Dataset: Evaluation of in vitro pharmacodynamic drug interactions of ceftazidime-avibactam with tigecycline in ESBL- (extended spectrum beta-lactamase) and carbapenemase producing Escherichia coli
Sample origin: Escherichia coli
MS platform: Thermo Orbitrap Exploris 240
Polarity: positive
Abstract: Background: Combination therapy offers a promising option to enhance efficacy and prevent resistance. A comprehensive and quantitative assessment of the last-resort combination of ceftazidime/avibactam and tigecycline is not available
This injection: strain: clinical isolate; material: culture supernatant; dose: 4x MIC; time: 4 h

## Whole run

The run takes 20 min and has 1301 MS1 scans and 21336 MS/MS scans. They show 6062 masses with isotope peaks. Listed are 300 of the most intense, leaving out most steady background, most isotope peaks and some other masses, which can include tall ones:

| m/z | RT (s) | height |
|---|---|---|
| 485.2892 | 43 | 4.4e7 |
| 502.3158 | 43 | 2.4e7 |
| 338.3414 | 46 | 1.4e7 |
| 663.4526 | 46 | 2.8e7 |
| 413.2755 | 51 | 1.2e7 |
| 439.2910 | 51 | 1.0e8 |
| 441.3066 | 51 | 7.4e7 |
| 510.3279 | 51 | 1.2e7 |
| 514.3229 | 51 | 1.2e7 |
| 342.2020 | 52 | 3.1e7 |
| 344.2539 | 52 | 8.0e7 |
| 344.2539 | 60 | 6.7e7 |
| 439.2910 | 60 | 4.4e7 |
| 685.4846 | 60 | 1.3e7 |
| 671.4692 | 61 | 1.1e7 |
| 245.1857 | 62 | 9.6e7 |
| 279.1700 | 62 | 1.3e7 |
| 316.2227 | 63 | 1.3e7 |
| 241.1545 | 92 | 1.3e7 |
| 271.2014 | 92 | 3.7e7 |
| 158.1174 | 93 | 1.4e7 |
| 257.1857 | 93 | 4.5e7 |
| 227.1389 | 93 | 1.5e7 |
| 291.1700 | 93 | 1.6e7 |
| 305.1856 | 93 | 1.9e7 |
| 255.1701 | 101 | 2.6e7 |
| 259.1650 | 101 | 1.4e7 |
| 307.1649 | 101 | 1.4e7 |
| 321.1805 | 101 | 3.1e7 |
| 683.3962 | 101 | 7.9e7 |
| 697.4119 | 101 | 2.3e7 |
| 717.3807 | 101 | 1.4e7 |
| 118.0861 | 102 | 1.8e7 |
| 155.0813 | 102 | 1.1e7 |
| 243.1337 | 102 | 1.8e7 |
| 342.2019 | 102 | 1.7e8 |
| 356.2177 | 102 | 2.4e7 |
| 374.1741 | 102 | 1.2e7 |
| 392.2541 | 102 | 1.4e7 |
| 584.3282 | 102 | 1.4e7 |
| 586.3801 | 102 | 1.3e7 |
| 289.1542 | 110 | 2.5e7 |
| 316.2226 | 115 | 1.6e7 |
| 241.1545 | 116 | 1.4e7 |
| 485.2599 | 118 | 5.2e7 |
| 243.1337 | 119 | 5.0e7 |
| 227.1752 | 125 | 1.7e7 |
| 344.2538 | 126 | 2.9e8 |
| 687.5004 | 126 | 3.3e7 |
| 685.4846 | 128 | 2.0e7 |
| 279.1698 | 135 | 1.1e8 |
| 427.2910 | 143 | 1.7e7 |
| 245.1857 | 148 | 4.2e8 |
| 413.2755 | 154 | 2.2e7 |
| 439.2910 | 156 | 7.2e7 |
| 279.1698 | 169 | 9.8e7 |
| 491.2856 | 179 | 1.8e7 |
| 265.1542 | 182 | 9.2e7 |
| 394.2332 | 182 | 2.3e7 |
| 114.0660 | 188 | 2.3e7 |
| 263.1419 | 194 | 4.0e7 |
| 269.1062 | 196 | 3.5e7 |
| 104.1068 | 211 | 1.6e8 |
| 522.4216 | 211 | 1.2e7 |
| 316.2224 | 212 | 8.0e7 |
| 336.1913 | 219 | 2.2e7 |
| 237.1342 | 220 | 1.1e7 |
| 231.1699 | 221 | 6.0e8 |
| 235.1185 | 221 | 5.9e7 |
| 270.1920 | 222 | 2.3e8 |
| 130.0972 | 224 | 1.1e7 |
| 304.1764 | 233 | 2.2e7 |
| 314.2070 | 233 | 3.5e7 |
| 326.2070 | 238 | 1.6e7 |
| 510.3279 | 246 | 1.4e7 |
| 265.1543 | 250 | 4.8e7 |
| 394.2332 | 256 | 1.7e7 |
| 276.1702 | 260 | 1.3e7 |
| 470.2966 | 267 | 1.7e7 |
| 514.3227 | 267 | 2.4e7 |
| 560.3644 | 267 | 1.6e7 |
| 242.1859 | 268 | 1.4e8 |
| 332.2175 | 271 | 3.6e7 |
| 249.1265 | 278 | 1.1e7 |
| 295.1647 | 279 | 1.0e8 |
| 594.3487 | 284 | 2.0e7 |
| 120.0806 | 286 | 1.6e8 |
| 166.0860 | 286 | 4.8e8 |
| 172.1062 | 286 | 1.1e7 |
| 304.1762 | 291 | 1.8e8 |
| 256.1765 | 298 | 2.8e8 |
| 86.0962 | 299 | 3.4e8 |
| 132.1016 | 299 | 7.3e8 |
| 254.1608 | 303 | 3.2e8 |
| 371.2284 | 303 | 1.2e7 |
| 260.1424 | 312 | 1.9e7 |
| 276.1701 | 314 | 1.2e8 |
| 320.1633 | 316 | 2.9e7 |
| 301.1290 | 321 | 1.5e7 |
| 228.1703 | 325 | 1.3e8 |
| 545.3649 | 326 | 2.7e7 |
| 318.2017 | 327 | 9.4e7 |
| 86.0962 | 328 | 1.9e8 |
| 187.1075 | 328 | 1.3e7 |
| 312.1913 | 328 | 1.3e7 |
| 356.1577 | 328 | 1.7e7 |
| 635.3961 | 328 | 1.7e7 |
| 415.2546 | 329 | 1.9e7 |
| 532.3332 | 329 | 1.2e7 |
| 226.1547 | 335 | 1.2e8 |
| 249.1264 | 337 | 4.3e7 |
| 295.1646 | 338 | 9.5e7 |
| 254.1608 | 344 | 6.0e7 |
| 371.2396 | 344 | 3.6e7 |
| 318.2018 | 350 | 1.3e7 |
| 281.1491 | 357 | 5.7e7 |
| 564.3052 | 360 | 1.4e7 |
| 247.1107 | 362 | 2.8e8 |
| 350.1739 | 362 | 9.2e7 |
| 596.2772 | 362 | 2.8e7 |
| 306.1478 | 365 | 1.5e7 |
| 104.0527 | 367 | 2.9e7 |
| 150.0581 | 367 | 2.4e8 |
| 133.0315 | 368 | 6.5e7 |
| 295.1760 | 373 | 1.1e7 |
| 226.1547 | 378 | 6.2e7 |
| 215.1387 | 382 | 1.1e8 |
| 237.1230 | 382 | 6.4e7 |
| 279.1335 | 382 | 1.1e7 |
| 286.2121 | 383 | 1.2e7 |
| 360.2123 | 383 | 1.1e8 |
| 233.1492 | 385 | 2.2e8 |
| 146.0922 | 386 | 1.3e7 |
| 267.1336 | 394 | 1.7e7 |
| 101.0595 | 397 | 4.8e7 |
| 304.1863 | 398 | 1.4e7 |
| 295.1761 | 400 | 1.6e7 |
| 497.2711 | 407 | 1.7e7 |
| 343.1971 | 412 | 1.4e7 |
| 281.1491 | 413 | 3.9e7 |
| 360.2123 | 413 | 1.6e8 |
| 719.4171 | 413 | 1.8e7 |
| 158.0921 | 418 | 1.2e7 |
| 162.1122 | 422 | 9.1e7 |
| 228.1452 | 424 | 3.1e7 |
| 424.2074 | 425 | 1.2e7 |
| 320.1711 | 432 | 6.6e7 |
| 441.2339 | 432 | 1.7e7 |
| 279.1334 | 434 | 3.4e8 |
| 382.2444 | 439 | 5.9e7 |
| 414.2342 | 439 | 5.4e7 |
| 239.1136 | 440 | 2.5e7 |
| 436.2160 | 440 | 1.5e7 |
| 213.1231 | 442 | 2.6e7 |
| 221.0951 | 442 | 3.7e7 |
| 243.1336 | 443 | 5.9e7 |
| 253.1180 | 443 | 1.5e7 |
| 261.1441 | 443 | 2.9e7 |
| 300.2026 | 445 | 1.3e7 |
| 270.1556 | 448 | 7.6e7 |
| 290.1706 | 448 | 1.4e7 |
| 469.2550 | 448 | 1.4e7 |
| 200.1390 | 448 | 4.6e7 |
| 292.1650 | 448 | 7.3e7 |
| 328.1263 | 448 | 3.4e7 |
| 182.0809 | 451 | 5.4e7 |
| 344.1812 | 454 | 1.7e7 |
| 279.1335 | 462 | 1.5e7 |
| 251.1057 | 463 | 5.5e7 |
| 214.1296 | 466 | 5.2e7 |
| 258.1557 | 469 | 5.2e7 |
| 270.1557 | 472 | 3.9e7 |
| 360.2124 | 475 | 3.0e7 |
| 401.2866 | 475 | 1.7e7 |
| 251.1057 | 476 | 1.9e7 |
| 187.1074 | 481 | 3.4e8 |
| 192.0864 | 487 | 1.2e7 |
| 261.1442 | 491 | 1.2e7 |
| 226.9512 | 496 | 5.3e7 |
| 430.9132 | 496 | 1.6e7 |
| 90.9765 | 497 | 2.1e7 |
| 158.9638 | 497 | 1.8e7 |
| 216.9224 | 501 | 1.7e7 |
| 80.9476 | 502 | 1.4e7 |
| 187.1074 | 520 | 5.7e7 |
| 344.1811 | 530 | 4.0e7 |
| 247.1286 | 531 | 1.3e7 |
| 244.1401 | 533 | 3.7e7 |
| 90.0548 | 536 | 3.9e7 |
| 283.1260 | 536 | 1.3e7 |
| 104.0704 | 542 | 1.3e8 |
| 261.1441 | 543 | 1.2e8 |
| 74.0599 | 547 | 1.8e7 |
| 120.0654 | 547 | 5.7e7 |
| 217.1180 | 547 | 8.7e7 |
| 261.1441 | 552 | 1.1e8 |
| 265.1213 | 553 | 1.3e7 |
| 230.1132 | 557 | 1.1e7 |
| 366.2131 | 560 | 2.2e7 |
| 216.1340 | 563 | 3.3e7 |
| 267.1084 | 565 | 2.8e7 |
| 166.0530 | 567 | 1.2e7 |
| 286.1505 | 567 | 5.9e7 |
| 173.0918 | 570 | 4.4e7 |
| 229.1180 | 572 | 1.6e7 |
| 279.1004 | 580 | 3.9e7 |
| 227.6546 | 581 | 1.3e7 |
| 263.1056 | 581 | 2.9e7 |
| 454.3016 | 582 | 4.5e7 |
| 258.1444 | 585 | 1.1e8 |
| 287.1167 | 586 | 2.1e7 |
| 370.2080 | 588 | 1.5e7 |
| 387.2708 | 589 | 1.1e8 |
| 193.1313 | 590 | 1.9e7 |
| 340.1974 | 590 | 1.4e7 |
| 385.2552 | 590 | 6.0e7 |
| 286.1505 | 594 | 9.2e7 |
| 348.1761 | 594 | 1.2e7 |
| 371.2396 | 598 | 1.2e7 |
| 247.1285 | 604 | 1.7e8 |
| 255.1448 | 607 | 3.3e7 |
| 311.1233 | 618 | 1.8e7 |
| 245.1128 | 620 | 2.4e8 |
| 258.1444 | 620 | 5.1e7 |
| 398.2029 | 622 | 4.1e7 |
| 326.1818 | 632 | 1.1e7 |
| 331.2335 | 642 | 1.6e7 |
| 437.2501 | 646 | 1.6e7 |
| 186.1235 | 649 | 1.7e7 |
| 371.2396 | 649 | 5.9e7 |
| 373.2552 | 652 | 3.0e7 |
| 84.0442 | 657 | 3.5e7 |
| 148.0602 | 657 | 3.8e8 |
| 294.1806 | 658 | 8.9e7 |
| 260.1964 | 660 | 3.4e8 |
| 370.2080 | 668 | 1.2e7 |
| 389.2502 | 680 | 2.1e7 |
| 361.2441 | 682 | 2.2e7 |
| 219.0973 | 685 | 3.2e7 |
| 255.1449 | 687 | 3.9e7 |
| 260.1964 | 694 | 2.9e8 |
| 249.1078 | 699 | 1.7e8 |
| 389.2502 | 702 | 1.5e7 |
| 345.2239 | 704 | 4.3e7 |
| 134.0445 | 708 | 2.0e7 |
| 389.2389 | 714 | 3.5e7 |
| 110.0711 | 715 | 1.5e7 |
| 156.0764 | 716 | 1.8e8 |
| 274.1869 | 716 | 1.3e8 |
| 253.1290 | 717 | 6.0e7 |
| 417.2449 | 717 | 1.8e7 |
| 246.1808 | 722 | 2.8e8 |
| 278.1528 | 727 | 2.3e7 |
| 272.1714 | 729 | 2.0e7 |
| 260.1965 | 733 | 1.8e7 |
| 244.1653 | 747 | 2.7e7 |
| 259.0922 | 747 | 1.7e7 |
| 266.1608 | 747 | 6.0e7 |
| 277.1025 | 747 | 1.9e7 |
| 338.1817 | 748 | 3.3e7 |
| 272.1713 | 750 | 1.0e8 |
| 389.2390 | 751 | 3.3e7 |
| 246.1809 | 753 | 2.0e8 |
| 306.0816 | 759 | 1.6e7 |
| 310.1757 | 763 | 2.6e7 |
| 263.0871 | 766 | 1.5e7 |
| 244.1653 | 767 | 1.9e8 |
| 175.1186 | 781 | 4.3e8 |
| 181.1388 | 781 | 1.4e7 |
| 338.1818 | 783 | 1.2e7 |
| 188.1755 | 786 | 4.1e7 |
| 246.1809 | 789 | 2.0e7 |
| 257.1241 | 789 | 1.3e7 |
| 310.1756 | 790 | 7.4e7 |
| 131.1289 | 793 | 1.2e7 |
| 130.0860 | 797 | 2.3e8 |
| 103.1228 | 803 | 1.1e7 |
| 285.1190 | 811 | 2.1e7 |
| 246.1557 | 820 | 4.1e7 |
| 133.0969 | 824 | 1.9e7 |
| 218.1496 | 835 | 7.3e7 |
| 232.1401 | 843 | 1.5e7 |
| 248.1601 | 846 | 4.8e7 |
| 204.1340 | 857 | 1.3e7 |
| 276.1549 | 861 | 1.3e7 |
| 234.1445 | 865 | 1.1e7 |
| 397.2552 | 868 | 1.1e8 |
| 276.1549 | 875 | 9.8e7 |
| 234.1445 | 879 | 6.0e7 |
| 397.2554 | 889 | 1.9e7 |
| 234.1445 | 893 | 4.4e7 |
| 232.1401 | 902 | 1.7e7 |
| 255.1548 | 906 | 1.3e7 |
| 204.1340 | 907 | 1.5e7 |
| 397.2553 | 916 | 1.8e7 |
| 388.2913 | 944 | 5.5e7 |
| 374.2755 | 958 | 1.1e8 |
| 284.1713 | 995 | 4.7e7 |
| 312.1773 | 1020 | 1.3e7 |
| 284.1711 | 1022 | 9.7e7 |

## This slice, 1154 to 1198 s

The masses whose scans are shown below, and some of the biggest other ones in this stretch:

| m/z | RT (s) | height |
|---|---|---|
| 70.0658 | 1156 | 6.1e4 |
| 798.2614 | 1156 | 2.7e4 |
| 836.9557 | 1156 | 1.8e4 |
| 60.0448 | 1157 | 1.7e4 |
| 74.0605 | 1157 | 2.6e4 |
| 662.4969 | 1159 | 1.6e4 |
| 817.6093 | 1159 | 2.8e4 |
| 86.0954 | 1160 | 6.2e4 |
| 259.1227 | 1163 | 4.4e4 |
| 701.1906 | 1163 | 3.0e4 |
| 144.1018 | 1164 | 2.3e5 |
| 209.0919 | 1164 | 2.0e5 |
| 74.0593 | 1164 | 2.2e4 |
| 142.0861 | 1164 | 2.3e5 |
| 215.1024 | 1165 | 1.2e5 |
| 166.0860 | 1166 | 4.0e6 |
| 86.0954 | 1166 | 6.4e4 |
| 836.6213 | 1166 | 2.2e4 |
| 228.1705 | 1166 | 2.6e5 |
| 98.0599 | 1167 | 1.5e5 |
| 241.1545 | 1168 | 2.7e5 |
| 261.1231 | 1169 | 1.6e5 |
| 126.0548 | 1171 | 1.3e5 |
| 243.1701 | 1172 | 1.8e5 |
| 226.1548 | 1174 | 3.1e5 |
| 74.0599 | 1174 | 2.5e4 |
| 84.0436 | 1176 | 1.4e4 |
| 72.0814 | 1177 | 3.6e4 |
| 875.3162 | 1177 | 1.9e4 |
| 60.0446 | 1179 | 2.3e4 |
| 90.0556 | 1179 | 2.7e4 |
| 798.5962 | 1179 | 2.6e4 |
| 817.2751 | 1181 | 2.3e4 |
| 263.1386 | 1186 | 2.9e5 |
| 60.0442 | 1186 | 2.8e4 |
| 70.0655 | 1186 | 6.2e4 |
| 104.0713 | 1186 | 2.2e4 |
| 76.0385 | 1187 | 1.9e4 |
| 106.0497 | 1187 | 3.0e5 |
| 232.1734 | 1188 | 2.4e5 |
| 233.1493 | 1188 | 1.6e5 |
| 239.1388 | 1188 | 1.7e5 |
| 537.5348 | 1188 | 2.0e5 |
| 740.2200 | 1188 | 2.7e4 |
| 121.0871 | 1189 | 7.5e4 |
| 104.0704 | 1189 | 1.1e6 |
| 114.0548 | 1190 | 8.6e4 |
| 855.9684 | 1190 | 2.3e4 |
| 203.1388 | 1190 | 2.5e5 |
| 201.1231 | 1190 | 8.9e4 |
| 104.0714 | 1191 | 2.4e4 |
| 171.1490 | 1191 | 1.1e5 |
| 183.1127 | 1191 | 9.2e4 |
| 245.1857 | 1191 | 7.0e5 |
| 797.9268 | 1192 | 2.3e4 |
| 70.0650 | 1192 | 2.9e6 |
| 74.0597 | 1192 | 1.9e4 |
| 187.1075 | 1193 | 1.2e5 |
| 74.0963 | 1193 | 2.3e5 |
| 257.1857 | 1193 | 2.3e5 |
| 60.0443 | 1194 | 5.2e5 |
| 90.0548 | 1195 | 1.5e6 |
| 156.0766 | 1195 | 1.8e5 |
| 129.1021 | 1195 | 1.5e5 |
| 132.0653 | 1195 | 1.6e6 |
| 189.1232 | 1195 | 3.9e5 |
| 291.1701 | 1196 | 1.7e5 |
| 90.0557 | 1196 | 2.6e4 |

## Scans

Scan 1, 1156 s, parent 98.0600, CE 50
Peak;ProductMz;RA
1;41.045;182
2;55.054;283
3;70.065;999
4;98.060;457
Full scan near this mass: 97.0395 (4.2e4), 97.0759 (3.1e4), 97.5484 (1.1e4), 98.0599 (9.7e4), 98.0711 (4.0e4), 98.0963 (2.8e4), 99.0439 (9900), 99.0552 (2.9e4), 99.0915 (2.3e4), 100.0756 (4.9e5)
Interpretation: Ion C5H8NO+, likely [M+H]+ of C5H7NO; structure open.
Peaks:
- 55.054 = C4H7+
- 70.065 = C4H8N+
- 98.060 = C5H8NO+ precursor

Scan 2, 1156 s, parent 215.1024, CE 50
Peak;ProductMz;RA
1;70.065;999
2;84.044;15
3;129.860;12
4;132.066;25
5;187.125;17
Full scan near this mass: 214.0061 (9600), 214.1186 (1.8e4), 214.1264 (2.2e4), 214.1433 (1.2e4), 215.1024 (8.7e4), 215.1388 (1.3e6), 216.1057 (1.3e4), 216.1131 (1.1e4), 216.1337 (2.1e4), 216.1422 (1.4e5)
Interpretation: Ion C9H15N2O4+, likely [M+H]+ of C9H14N2O4; structure open. Likely class: Carboxylic acids and derivatives. The spectrum may be mixed.
Peaks:
- 70.065 = C4H8N+

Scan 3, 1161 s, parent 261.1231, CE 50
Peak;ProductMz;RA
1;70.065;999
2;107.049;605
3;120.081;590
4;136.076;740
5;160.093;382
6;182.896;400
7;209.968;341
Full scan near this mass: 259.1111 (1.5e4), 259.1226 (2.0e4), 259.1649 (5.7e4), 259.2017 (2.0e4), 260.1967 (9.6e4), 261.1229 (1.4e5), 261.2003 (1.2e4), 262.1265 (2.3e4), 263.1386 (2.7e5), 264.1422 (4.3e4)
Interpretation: cyclo(tyrosyl-prolyl), O=C1NC(Cc2ccc(O)cc2)C(=O)N2CCCC12 or a close isomer (C14H16N2O3, [M+H]+).
Possible structures for C14H16N2O3 [M+H]+ (probability):
- cyclo(tyrosyl-prolyl), O=C1NC(Cc2ccc(O)cc2)C(=O)N2CCCC12 (0.45)
- none of these (0.55)
Peaks:
- 70.065 = C4H8N+
- 107.049 = C7H7O+
- 120.081 = C8H10N+
- 136.076 = C8H10NO+

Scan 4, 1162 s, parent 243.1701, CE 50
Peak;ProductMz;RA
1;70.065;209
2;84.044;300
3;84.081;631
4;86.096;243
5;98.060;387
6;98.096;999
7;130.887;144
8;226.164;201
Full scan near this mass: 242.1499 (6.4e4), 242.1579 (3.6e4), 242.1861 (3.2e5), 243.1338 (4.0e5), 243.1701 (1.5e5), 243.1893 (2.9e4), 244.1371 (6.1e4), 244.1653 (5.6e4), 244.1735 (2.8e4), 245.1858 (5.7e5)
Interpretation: Composition C12H23N2O3+; not identified further.
Peaks:
- 70.065 = C4H8N+
- 84.044 = C4H6NO+
- 84.081 = C5H10N+
- 86.096 = C5H12N+
- 98.060 = C5H8NO+
- 98.096 = C6H12N+

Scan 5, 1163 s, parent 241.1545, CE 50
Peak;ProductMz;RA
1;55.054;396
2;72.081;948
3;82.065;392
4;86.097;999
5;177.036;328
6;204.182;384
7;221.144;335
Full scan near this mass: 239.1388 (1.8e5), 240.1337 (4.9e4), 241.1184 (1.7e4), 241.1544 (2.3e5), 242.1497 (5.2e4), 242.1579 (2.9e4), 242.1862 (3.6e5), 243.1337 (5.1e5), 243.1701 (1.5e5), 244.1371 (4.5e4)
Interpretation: Composition C12H21N2O3+; not identified further. Likely class: Carboxylic acids and derivatives.
Peaks:
- 55.054 = C4H7+
- 72.081 = C4H10N+
- 82.065 = C5H8N+
- 86.097 = C5H12N+

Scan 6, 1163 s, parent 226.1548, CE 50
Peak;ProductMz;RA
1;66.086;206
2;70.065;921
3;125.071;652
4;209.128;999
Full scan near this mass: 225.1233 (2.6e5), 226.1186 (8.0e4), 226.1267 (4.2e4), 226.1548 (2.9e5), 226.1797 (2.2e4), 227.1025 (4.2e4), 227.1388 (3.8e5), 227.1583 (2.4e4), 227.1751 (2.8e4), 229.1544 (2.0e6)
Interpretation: Composition C11H20N3O2+; not identified further.
Peaks:
- 70.065 = C4H8N+
- 125.071 = C6H9N2O+
- 209.128 = C11H17N2O2+

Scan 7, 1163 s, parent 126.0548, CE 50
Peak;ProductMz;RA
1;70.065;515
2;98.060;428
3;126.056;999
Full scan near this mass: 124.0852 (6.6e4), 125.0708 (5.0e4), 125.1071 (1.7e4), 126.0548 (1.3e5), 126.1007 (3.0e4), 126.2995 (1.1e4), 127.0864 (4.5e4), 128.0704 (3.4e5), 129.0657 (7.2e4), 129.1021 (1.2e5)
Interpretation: Composition C6H8NO2+; not identified further.
Peaks:
- 70.065 = C4H8N+
- 98.060 = C5H8NO+
- 126.056 = C6H8NO2+ precursor

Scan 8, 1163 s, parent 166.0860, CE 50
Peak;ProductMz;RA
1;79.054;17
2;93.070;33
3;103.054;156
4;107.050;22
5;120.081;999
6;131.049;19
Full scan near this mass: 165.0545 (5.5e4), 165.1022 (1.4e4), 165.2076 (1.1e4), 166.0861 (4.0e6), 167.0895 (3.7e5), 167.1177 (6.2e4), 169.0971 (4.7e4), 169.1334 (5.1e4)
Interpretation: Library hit: Phenylalanine; C9H11NO2; [M+H]+; NC(Cc1ccccc1)C(=O)O.
Peaks:
- 79.054 = C6H7+
- 93.070 = C7H9+
- 103.054 = C8H7+
- 107.050 = C7H7O+
- 120.081 = C8H10N+
- 131.049 = C9H7O+

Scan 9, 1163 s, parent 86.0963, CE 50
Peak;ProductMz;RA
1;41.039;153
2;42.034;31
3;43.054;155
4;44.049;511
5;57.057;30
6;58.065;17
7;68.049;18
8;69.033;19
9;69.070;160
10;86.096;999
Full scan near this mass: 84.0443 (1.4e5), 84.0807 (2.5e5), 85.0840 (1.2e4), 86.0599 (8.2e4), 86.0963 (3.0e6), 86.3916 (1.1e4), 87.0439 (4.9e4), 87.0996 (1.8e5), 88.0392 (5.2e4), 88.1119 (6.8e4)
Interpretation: Composition C5H12N+; not identified further. May be an in-source fragment.
Peaks:
- 41.039 = C3H5+
- 42.034 = C2H4N+
- 43.054 = C3H7+
- 44.049 = C2H6N+
- 69.070 = C5H9+
- 86.096 = C5H12N+ precursor

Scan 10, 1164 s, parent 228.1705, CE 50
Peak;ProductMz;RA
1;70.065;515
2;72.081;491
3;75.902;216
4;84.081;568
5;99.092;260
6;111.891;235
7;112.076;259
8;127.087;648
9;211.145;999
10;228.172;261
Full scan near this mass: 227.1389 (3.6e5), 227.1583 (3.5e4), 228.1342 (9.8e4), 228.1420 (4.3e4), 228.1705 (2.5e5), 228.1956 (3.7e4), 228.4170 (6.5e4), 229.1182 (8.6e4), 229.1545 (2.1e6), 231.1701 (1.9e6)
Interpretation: Composition C11H22N3O2+; not identified further.
Peaks:
- 70.065 = C4H8N+
- 72.081 = C4H10N+
- 84.081 = C5H10N+
- 99.092 = C5H11N2+
- 112.076 = C6H10NO+
- 127.087 = C6H11N2O+
- 211.145 = C11H19N2O2+
- 228.172 = C11H22N3O2+ precursor

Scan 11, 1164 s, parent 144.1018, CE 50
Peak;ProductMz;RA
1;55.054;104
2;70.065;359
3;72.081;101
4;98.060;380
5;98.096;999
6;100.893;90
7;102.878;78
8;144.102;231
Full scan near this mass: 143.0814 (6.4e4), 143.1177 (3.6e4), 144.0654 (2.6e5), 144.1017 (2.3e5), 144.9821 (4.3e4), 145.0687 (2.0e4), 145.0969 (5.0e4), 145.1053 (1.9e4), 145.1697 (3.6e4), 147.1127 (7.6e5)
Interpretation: Composition C7H14NO2+; not identified further.
Peaks:
- 55.054 = C4H7+
- 70.065 = C4H8N+
- 72.081 = C4H10N+
- 98.060 = C5H8NO+
- 98.096 = C6H12N+
- 144.102 = C7H14NO2+ precursor

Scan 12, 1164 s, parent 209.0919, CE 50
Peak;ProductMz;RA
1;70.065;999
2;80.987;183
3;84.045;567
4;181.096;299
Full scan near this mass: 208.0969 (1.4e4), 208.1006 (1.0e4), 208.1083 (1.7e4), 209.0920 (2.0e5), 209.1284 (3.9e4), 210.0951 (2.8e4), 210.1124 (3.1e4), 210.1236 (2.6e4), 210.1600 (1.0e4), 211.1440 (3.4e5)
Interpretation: Composition C10H13N2O3+; not identified further. Likely class: Carboxylic acids and derivatives.
Possible structures (probability):
- 1,7-diazatricyclo[7.3.0.03,7]dodecane-2,6,8-trione, O=C1C2CCC(=O)N2C(=O)C2CCCN12 as [M+H]+ (0.21)
- Cyclo(Pro-Glu), O=C(O)CCC1NC(=O)C2CCCN2C1=O as [M+H-H2O]+ (0.10)
- PyroGlu-Pro, O=C1CCC(C(=O)N2CCCC2C(=O)O)N1 as [M+H-H2O]+ (0.06)
- none of these (0.63)
Peaks:
- 70.065 = C4H8N+
- 84.045 = C4H6NO+
- 181.096 = C9H13N2O2+

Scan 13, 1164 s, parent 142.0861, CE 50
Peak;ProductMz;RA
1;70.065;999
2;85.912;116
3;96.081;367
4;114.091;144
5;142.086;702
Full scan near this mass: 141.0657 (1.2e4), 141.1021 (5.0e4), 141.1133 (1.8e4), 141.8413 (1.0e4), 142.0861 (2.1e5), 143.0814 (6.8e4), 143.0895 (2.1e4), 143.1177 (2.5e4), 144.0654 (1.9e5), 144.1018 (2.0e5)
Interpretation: Composition C7H12NO2+; not identified further.
Possible structures for C7H11NO2 [M+H]+ (probability):
- CC1OC(=O)C2CCCN12 (0.18)
- none of these (0.82)
Peaks:
- 70.065 = C4H8N+
- 96.081 = C6H10N+
- 114.091 = C6H12NO+
- 142.086 = C7H12NO2+ precursor

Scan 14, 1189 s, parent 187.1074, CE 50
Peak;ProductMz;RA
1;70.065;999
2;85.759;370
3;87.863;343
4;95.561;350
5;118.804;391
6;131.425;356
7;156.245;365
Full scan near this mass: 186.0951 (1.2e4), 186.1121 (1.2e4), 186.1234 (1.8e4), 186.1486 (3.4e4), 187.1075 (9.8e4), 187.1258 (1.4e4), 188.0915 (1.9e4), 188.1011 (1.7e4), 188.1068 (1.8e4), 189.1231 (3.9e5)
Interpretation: Composition C8H15N2O3+; not identified further. A better scan would help confirm this. Much of the strong signal is not assigned to this ion.

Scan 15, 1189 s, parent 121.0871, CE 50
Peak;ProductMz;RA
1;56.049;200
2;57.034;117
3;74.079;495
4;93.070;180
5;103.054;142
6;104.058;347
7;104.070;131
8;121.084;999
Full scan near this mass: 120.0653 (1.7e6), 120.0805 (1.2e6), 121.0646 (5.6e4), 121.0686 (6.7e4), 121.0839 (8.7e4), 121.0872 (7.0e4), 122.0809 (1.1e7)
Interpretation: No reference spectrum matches. Formula: undetermined. Small ions: 93.070 C7H9+, 56.049 C3H6N+. The spectrum may be mixed.

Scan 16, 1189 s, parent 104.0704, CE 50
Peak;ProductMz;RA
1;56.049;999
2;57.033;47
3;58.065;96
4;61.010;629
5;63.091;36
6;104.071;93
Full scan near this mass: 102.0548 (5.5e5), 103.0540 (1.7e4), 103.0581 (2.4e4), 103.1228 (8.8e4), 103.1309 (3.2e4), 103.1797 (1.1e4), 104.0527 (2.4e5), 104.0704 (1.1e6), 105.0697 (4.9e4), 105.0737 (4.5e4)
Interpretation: Ion C4H10NO2+, likely [M+H]+ of C4H9NO2; structure open.
Possible structures for C4H9NO2 [M+H]+ (probability):
- (3-aminooxetan-3-yl)methanol, NC1(CO)COC1 (0.11)
- none of these (0.89)
Peaks:
- 56.049 = C3H6N+
- 57.033 = C3H5O+
- 58.065 = C3H8N+
- 104.071 = C4H10NO2+ precursor

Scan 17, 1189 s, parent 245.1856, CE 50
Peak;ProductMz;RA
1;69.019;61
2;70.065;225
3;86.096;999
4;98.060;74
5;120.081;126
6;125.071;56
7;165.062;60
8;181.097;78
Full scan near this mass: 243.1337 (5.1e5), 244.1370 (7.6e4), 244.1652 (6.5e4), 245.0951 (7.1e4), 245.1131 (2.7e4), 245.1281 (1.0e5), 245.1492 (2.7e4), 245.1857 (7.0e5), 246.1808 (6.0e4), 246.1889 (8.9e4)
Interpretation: Tentatively H-Leu-Ile-OH, CCC(C)C(NC(=O)C(N)CC(C)C)C(=O)O or a related isomer (C12H24N2O3, [M+H]+).
Peaks:
- 70.065 = C4H8N+
- 86.096 = C5H12N+
- 98.060 = C5H8NO+
- 120.081 = C8H10N+
- 125.071 = C6H9N2O+

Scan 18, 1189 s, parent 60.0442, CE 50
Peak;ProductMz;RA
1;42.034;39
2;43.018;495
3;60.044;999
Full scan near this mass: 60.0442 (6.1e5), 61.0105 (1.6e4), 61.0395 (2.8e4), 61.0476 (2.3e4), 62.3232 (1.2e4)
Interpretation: Composition C2H6NO+; not identified further. May be an in-source fragment.
Peaks:
- 42.034 = C2H4N+
- 43.018 = C2H3O+
- 60.044 = C2H6NO+ precursor

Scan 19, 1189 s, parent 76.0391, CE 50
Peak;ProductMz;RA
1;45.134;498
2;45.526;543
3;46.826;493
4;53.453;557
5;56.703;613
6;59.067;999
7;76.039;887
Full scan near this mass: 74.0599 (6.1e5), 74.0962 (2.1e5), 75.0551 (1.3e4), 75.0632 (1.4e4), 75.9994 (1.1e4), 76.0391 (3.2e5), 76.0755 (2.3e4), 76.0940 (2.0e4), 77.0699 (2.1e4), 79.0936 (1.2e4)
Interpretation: Composition C2H6NO2+; not identified further. A better scan would help confirm this. Much of the strong signal is not assigned to this ion.

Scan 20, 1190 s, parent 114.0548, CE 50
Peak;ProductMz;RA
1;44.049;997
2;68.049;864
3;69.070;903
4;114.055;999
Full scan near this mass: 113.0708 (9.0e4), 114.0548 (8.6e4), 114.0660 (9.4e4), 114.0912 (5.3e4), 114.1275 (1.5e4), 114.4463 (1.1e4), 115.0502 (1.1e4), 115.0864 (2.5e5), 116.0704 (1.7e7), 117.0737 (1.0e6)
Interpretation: Ion C5H8NO2+, likely [M+H]+ of C5H7NO2; structure open. Likely class: Carboxylic acids and derivatives. The spectrum may be mixed.
Possible structures for C5H7NO2 [M+H]+ (probability):
- 1-Pyrroline-5-carboxylic acid, O=C(O)C1CCC=N1 (0.11)
- Propargylglycine, C#CCC(N)C(=O)O (0.06)
- Acetic acid, 2-(prop-2-ynylamino)-, C#CCNCC(=O)O (0.03)
- none of these (0.80)
Peaks:
- 44.049 = C2H6N+
- 68.049 = C4H6N+
- 114.055 = C5H8NO2+ precursor

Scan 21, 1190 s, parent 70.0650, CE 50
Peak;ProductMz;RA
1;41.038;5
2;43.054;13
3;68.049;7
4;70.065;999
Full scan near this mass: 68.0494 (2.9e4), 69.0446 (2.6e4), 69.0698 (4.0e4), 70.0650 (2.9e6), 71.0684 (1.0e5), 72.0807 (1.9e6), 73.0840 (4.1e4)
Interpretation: Composition C4H8N+; not identified further.
Peaks:
- 41.038 = C3H5+
- 43.054 = C3H7+
- 70.065 = C4H8N+ precursor

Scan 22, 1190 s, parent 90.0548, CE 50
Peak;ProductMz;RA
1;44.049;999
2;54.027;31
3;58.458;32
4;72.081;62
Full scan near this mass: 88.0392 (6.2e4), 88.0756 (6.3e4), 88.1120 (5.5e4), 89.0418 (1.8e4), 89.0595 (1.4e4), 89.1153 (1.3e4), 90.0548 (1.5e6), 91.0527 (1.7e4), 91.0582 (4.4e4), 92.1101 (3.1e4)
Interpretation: Ion C3H8NO2+, likely [M+H]+ of C3H7NO2; structure open.
Possible structures for C3H7NO2 [M+H]+ (probability):
- Alanine, CC(N)C(=O)O (0.34)
- none of these (0.66)
Peaks:
- 44.049 = C2H6N+

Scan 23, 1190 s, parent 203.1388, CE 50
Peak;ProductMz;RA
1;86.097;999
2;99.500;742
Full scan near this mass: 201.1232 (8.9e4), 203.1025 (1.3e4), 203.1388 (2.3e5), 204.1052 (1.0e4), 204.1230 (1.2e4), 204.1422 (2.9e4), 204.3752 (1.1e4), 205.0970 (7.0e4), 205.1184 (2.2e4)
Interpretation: Ion C9H19N2O3+, likely [M+H]+ of C9H18N2O3; structure open. A better scan would help confirm this.
Possible structures for C9H18N2O3 [M+H]+ (probability):
- Ala-Ile, CCC(C)C(NC(=O)C(C)N)C(=O)O (0.22)
- Ala-Leu, CC(C)CC(NC(=O)C(C)N)C(=O)O (0.04)
- none of these (0.74)
Peaks:
- 86.097 = C5H12N+

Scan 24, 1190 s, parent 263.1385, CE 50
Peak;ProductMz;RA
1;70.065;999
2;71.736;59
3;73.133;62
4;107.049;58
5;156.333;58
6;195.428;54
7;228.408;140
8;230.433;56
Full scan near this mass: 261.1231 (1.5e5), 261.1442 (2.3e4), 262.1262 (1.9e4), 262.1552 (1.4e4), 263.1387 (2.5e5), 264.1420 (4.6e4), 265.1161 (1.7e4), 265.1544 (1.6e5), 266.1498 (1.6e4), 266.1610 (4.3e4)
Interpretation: Tentative composition C14H19N2O3+.
Peaks:
- 70.065 = C4H8N+
- 107.049 = C7H7O+

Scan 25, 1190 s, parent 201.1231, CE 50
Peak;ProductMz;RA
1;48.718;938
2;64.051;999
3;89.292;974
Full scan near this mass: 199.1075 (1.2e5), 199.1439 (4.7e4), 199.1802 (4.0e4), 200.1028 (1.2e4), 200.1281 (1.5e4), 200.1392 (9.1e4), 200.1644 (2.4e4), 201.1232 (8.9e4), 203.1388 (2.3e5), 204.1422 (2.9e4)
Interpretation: Tentative composition C9H17N2O3+. A better scan would help confirm this. Much of the strong signal is not assigned to this ion.

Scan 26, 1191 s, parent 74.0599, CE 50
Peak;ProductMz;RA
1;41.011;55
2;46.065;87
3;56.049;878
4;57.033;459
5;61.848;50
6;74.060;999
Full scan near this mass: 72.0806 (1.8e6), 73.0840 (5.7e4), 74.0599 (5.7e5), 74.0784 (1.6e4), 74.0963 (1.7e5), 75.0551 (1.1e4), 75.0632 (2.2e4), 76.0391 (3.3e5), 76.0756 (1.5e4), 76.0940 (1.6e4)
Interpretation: Ion C3H8NO+, likely [M+H]+ of C3H7NO; structure open.
Possible structures for C3H7NO [M+H]+ (probability):
- Aminoacetone, CC(=O)CN (0.39)
- Propanamide, CCC(N)=O (0.09)
- 2-aminoprop-2-en-1-ol, C=C(N)CO (0.03)
- none of these (0.49)
Peaks:
- 46.065 = C2H8N+
- 56.049 = C3H6N+
- 57.033 = C3H5O+
- 74.060 = C3H8NO+ precursor

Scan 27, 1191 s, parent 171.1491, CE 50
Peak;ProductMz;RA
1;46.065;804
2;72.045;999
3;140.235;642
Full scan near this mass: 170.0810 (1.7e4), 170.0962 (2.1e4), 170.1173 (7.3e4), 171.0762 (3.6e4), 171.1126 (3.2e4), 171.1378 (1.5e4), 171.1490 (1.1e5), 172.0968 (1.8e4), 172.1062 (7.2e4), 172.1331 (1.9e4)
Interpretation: Ion C9H19N2O+, likely [M+H]+ of C9H18N2O; structure open. A better scan would help confirm this.
Possible structures for C9H18N2O [M+H]+ (probability):
- 3-Cyclohexyl-1,1-dimethylurea, CN(C)C(=O)NC1CCCCC1 (0.14)
- none of these (0.86)
Peaks:
- 46.065 = C2H8N+
- 72.045 = C3H6NO+

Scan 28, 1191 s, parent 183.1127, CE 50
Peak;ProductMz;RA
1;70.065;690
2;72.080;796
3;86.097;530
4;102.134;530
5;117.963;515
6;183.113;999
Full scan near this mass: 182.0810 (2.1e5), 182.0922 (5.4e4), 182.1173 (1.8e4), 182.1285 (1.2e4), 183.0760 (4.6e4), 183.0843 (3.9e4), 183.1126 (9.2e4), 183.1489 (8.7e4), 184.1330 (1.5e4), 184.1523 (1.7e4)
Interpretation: Ion C9H15N2O2+, likely [M+H]+ of C9H14N2O2; structure open. The spectrum may be mixed.
Peaks:
- 70.065 = C4H8N+
- 72.080 = C4H10N+
- 86.097 = C5H12N+
- 183.113 = C9H15N2O2+ precursor

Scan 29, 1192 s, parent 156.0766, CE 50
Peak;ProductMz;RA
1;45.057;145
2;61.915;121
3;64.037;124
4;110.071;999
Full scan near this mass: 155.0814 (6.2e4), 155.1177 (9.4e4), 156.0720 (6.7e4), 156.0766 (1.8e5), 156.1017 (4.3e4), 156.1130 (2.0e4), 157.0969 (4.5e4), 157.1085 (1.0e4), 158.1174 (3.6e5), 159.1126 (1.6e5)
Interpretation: Ion C6H10N3O2+, likely [M+H]+ of C6H9N3O2; structure open.
Possible structures for C6H9N3O2 [M+H]+ (probability):
- histidine, NC(Cc1c[nH]cn1)C(=O)O (0.37)
- none of these (0.63)
Peaks:
- 110.071 = C5H8N3+

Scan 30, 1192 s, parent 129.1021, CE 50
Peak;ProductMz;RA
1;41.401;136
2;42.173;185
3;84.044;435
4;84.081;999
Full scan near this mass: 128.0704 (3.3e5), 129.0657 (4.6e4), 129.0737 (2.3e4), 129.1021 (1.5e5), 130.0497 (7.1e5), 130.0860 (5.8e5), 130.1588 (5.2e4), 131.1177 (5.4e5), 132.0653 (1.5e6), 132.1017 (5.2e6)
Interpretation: Composition C6H13N2O+; not identified further. May be an in-source fragment.
Peaks:
- 84.044 = C4H6NO+
- 84.081 = C5H10N+

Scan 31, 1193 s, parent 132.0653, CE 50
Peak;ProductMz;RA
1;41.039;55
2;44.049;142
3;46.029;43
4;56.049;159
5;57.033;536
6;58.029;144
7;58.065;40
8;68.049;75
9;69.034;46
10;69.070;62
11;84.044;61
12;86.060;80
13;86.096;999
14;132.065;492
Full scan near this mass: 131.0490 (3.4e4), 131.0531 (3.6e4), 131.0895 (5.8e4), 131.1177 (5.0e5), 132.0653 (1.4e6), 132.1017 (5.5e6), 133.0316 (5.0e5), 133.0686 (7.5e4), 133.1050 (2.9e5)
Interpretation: Composition C5H10NO3+; not identified further. The spectrum may be mixed.

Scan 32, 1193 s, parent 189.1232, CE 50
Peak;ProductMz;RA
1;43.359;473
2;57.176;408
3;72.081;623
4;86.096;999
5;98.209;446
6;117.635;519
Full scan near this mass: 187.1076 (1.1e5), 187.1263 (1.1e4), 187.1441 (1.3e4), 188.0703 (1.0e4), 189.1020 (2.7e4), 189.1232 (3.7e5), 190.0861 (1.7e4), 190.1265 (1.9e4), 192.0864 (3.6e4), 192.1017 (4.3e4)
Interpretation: Ion C8H17N2O3+, likely [M+H]+ of C8H16N2O3; structure open. Much of the strong signal is not assigned to this ion.

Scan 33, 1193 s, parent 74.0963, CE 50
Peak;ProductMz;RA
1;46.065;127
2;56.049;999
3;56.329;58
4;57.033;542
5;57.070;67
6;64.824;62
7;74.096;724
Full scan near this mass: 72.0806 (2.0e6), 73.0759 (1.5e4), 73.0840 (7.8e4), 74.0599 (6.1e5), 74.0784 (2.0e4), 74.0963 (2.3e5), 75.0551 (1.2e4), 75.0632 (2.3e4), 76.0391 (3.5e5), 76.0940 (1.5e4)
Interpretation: Ion C4H12N+, likely [M+H]+ of C4H11N; structure open. The spectrum may be mixed.

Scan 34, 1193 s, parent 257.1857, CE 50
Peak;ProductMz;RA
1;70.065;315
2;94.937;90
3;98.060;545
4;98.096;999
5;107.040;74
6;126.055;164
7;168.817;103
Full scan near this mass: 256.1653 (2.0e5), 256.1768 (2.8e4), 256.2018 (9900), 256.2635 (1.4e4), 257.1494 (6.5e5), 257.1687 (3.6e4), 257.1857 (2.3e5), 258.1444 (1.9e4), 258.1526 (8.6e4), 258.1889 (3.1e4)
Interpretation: Tentative composition C13H25N2O3+. The spectrum may be mixed.
Peaks:
- 70.065 = C4H8N+
- 98.060 = C5H8NO+
- 98.096 = C6H12N+
- 126.055 = C6H8NO2+

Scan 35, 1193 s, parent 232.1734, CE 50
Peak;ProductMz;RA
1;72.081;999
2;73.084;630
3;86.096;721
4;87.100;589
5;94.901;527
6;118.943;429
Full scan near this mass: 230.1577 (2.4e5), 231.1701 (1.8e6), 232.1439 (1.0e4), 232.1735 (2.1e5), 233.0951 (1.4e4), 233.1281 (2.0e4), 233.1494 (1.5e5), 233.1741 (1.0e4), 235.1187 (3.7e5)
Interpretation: Composition C11H23N2O3+; not identified further. What was isolated is the M+1 isotope of that ion.

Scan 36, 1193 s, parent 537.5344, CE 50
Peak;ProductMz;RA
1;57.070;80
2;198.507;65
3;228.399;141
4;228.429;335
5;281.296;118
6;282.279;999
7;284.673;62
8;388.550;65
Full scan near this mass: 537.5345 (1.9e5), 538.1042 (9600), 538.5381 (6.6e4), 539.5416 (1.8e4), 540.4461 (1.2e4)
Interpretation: Tentatively N-[2-(hexadecanoylamino)ethyl]hexadecanamide, CCCCCCCCCCCCCCCC(=O)NCCNC(=O)CCCCCCCCCCCCCCC or a related isomer (C34H68N2O2, [M+H]+).
Possible structures for C34H68N2O2 [M+H]+ (probability):
- N-[2-(hexadecanoylamino)ethyl]hexadecanamide, CCCCCCCCCCCCCCCC(=O)NCCNC(=O)CCCCCCCCCCCCCCC (0.38)
- 2-hexyl-N-[2-(2-hexyldecanoylamino)ethyl]decanamide, CCCCCCCCC(CCCCCC)C(=O)NCCNC(=O)C(CCCCCC)CCCCCCCC (0.03)
- none of these (0.59)
Peaks:
- 57.070 = C4H9+
- 281.296 = C18H37N2+
- 282.279 = C18H36NO+

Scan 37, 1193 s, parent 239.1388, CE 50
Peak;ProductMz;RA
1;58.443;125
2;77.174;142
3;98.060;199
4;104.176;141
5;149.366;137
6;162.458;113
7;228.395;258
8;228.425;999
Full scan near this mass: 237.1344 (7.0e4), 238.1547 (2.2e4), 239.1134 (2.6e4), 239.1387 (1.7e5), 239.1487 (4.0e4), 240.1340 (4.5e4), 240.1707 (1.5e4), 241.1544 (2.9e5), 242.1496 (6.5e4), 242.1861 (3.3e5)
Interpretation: Composition C12H19N2O3+; not identified further. A better scan would help confirm this. Much of the strong signal is not assigned to this ion.

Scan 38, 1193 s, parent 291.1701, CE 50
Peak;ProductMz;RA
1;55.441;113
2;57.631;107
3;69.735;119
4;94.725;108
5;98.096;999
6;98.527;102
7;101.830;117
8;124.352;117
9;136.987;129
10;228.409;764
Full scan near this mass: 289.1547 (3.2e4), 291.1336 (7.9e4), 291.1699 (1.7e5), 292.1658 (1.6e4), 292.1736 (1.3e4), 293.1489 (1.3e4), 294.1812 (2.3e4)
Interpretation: Composition C16H23N2O3+; not identified further. A better scan would help confirm this. Much of the strong signal is not assigned to this ion.

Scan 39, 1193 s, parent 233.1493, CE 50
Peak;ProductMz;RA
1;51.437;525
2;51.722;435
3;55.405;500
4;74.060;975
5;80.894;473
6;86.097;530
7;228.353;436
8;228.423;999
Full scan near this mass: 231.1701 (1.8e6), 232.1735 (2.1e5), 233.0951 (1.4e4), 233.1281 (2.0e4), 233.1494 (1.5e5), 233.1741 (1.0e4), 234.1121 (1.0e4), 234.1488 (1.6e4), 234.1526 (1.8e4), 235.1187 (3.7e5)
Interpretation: Composition C10H21N2O4+; not identified further. Much of the strong signal is not assigned to this ion.

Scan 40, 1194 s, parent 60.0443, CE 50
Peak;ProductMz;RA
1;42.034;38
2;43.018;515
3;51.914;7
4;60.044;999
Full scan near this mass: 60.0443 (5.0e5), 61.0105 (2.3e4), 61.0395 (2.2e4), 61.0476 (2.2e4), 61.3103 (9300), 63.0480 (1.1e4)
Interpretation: Composition C2H6NO+; not identified further. May be an in-source fragment.
Peaks:
- 42.034 = C2H4N+
- 43.018 = C2H3O+
- 60.044 = C2H6NO+ precursor

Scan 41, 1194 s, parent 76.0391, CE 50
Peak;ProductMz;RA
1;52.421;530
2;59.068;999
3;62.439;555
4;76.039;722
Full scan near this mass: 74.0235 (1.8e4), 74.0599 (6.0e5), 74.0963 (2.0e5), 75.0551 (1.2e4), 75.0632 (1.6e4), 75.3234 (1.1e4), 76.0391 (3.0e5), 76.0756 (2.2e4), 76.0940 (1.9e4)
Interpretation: Composition C2H6NO2+; not identified further. A better scan would help confirm this. Much of the strong signal is not assigned to this ion.

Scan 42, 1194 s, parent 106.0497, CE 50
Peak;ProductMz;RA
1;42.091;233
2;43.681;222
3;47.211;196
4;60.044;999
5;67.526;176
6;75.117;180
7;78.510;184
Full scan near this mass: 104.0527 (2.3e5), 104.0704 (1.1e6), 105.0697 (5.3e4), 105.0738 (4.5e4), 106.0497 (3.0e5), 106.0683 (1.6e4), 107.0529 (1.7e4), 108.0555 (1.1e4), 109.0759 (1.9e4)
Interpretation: Composition C3H8NO3+; not identified further. A better scan would help confirm this. Much of the strong signal is not assigned to this ion.

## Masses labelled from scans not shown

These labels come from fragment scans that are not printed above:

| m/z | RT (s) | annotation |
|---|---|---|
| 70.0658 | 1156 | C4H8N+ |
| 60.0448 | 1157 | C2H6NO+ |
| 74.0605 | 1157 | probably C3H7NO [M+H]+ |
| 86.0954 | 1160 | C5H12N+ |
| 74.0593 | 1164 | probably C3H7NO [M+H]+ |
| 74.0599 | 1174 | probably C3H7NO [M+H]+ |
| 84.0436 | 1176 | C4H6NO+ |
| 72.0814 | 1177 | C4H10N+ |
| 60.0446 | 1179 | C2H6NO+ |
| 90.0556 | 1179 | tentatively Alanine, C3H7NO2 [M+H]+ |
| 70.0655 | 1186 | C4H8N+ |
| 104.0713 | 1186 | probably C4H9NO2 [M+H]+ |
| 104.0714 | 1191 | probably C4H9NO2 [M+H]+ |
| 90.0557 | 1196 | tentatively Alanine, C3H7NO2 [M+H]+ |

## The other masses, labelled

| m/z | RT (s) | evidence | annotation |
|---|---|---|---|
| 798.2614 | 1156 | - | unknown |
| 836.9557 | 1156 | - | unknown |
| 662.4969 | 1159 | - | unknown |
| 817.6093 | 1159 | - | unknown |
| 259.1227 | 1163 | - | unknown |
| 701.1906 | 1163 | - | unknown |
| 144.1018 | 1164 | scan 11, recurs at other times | C7H14NO2+ (perhaps background, or a peak's tail) |
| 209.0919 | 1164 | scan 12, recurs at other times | C10H13N2O3+ (perhaps background, or a peak's tail) |
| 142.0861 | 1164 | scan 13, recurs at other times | C7H12NO2+ (perhaps background, or a peak's tail) |
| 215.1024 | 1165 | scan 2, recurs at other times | probably C9H14N2O4 [M+H]+ (the spectrum may be mixed) (perhaps background, or a peak's tail) |
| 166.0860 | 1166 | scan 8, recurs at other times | putatively Phenylalanine, C9H11NO2 [M+H]+ (perhaps background, or a peak's tail) |
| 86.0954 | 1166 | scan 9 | C5H12N+ |
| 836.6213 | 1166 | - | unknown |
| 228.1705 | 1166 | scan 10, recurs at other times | C11H22N3O2+ (perhaps background, or a peak's tail) |
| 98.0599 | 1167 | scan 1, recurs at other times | probably C5H7NO [M+H]+ (perhaps background, or a peak's tail) |
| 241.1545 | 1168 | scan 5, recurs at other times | C12H21N2O3+ (perhaps background, or a peak's tail) |
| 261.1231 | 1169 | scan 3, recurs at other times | cyclo(tyrosyl-prolyl) or an isomer, C14H16N2O3 [M+H]+ (perhaps background, or a peak's tail) |
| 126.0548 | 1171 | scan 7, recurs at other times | C6H8NO2+ (perhaps background, or a peak's tail) |
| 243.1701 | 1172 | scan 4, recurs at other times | C12H23N2O3+ (perhaps background, or a peak's tail) |
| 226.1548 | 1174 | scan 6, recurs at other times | C11H20N3O2+ (perhaps background, or a peak's tail) |
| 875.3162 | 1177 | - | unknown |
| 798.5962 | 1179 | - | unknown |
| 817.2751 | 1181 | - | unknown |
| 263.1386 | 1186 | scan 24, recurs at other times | tentatively C14H19N2O3+ (perhaps background, or a peak's tail) |
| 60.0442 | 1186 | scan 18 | C2H6NO+ |
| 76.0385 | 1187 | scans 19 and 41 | probably C2H6NO2+ (the spectrum may be mixed) |
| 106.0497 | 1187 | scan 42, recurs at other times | probably C3H8NO3+ (the spectrum may be mixed) (perhaps background, or a peak's tail) |
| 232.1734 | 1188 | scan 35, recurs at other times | perhaps an isotope peak of C11H23N2O3+ (perhaps background, or a peak's tail) |
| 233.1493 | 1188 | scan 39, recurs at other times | probably C10H21N2O4+ (the spectrum may be mixed) (perhaps background, or a peak's tail) |
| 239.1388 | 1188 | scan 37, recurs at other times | probably C12H19N2O3+ (the spectrum may be mixed) (perhaps background, or a peak's tail) |
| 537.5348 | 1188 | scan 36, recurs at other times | tentatively N-[2-(hexadecanoylamino)ethyl]hexadecanamide or an isomer, C34H68N2O2 [M+H]+, usually a lab contaminant (perhaps background, or a peak's tail) |
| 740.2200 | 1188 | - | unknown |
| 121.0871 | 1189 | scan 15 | unknown |
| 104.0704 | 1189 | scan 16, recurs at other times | probably C4H9NO2 [M+H]+ (perhaps background, or a peak's tail) |
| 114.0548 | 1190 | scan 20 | probably C5H7NO2 [M+H]+ (the spectrum may be mixed) |
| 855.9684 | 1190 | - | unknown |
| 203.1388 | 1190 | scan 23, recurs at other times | probably C9H18N2O3 [M+H]+ (perhaps background, or a peak's tail) |
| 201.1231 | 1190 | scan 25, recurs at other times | tentatively C9H17N2O3+ (the spectrum may be mixed) (perhaps background, or a peak's tail) |
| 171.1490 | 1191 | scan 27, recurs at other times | probably C9H18N2O [M+H]+ (perhaps background, or a peak's tail) |
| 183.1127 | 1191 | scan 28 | probably C9H14N2O2 [M+H]+ (the spectrum may be mixed) |
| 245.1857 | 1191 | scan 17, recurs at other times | tentatively H-Leu-Ile-OH or an isomer, C12H24N2O3 [M+H]+ (perhaps background, or a peak's tail) |
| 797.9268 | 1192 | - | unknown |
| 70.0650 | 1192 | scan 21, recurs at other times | C4H8N+ (perhaps background, or a peak's tail) |
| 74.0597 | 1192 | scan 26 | probably C3H7NO [M+H]+ |
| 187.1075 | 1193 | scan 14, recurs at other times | probably C8H15N2O3+ (the spectrum may be mixed) (perhaps background, or a peak's tail) |
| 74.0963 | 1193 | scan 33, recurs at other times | probably C4H11N [M+H]+ (the spectrum may be mixed) (perhaps background, or a peak's tail) |
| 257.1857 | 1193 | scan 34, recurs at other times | tentatively C13H25N2O3+ (the spectrum may be mixed) (perhaps background, or a peak's tail) |
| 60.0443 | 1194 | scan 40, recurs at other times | C2H6NO+ (perhaps background, or a peak's tail) |
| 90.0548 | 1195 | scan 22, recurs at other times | probably C3H7NO2 [M+H]+ (perhaps background, or a peak's tail) |
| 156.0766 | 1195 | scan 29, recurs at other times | probably C6H9N3O2 [M+H]+ (perhaps background, or a peak's tail) |
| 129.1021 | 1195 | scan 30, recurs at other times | C6H13N2O+ (perhaps background, or a peak's tail) |
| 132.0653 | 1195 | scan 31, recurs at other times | probably C5H10NO3+ (the spectrum may be mixed) (perhaps background, or a peak's tail) |
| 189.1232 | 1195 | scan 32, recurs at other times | probably C8H16N2O3 [M+H]+ (the spectrum may be mixed) (perhaps background, or a peak's tail) |
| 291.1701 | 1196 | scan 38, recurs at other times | probably C16H23N2O3+ (the spectrum may be mixed) (perhaps background, or a peak's tail) |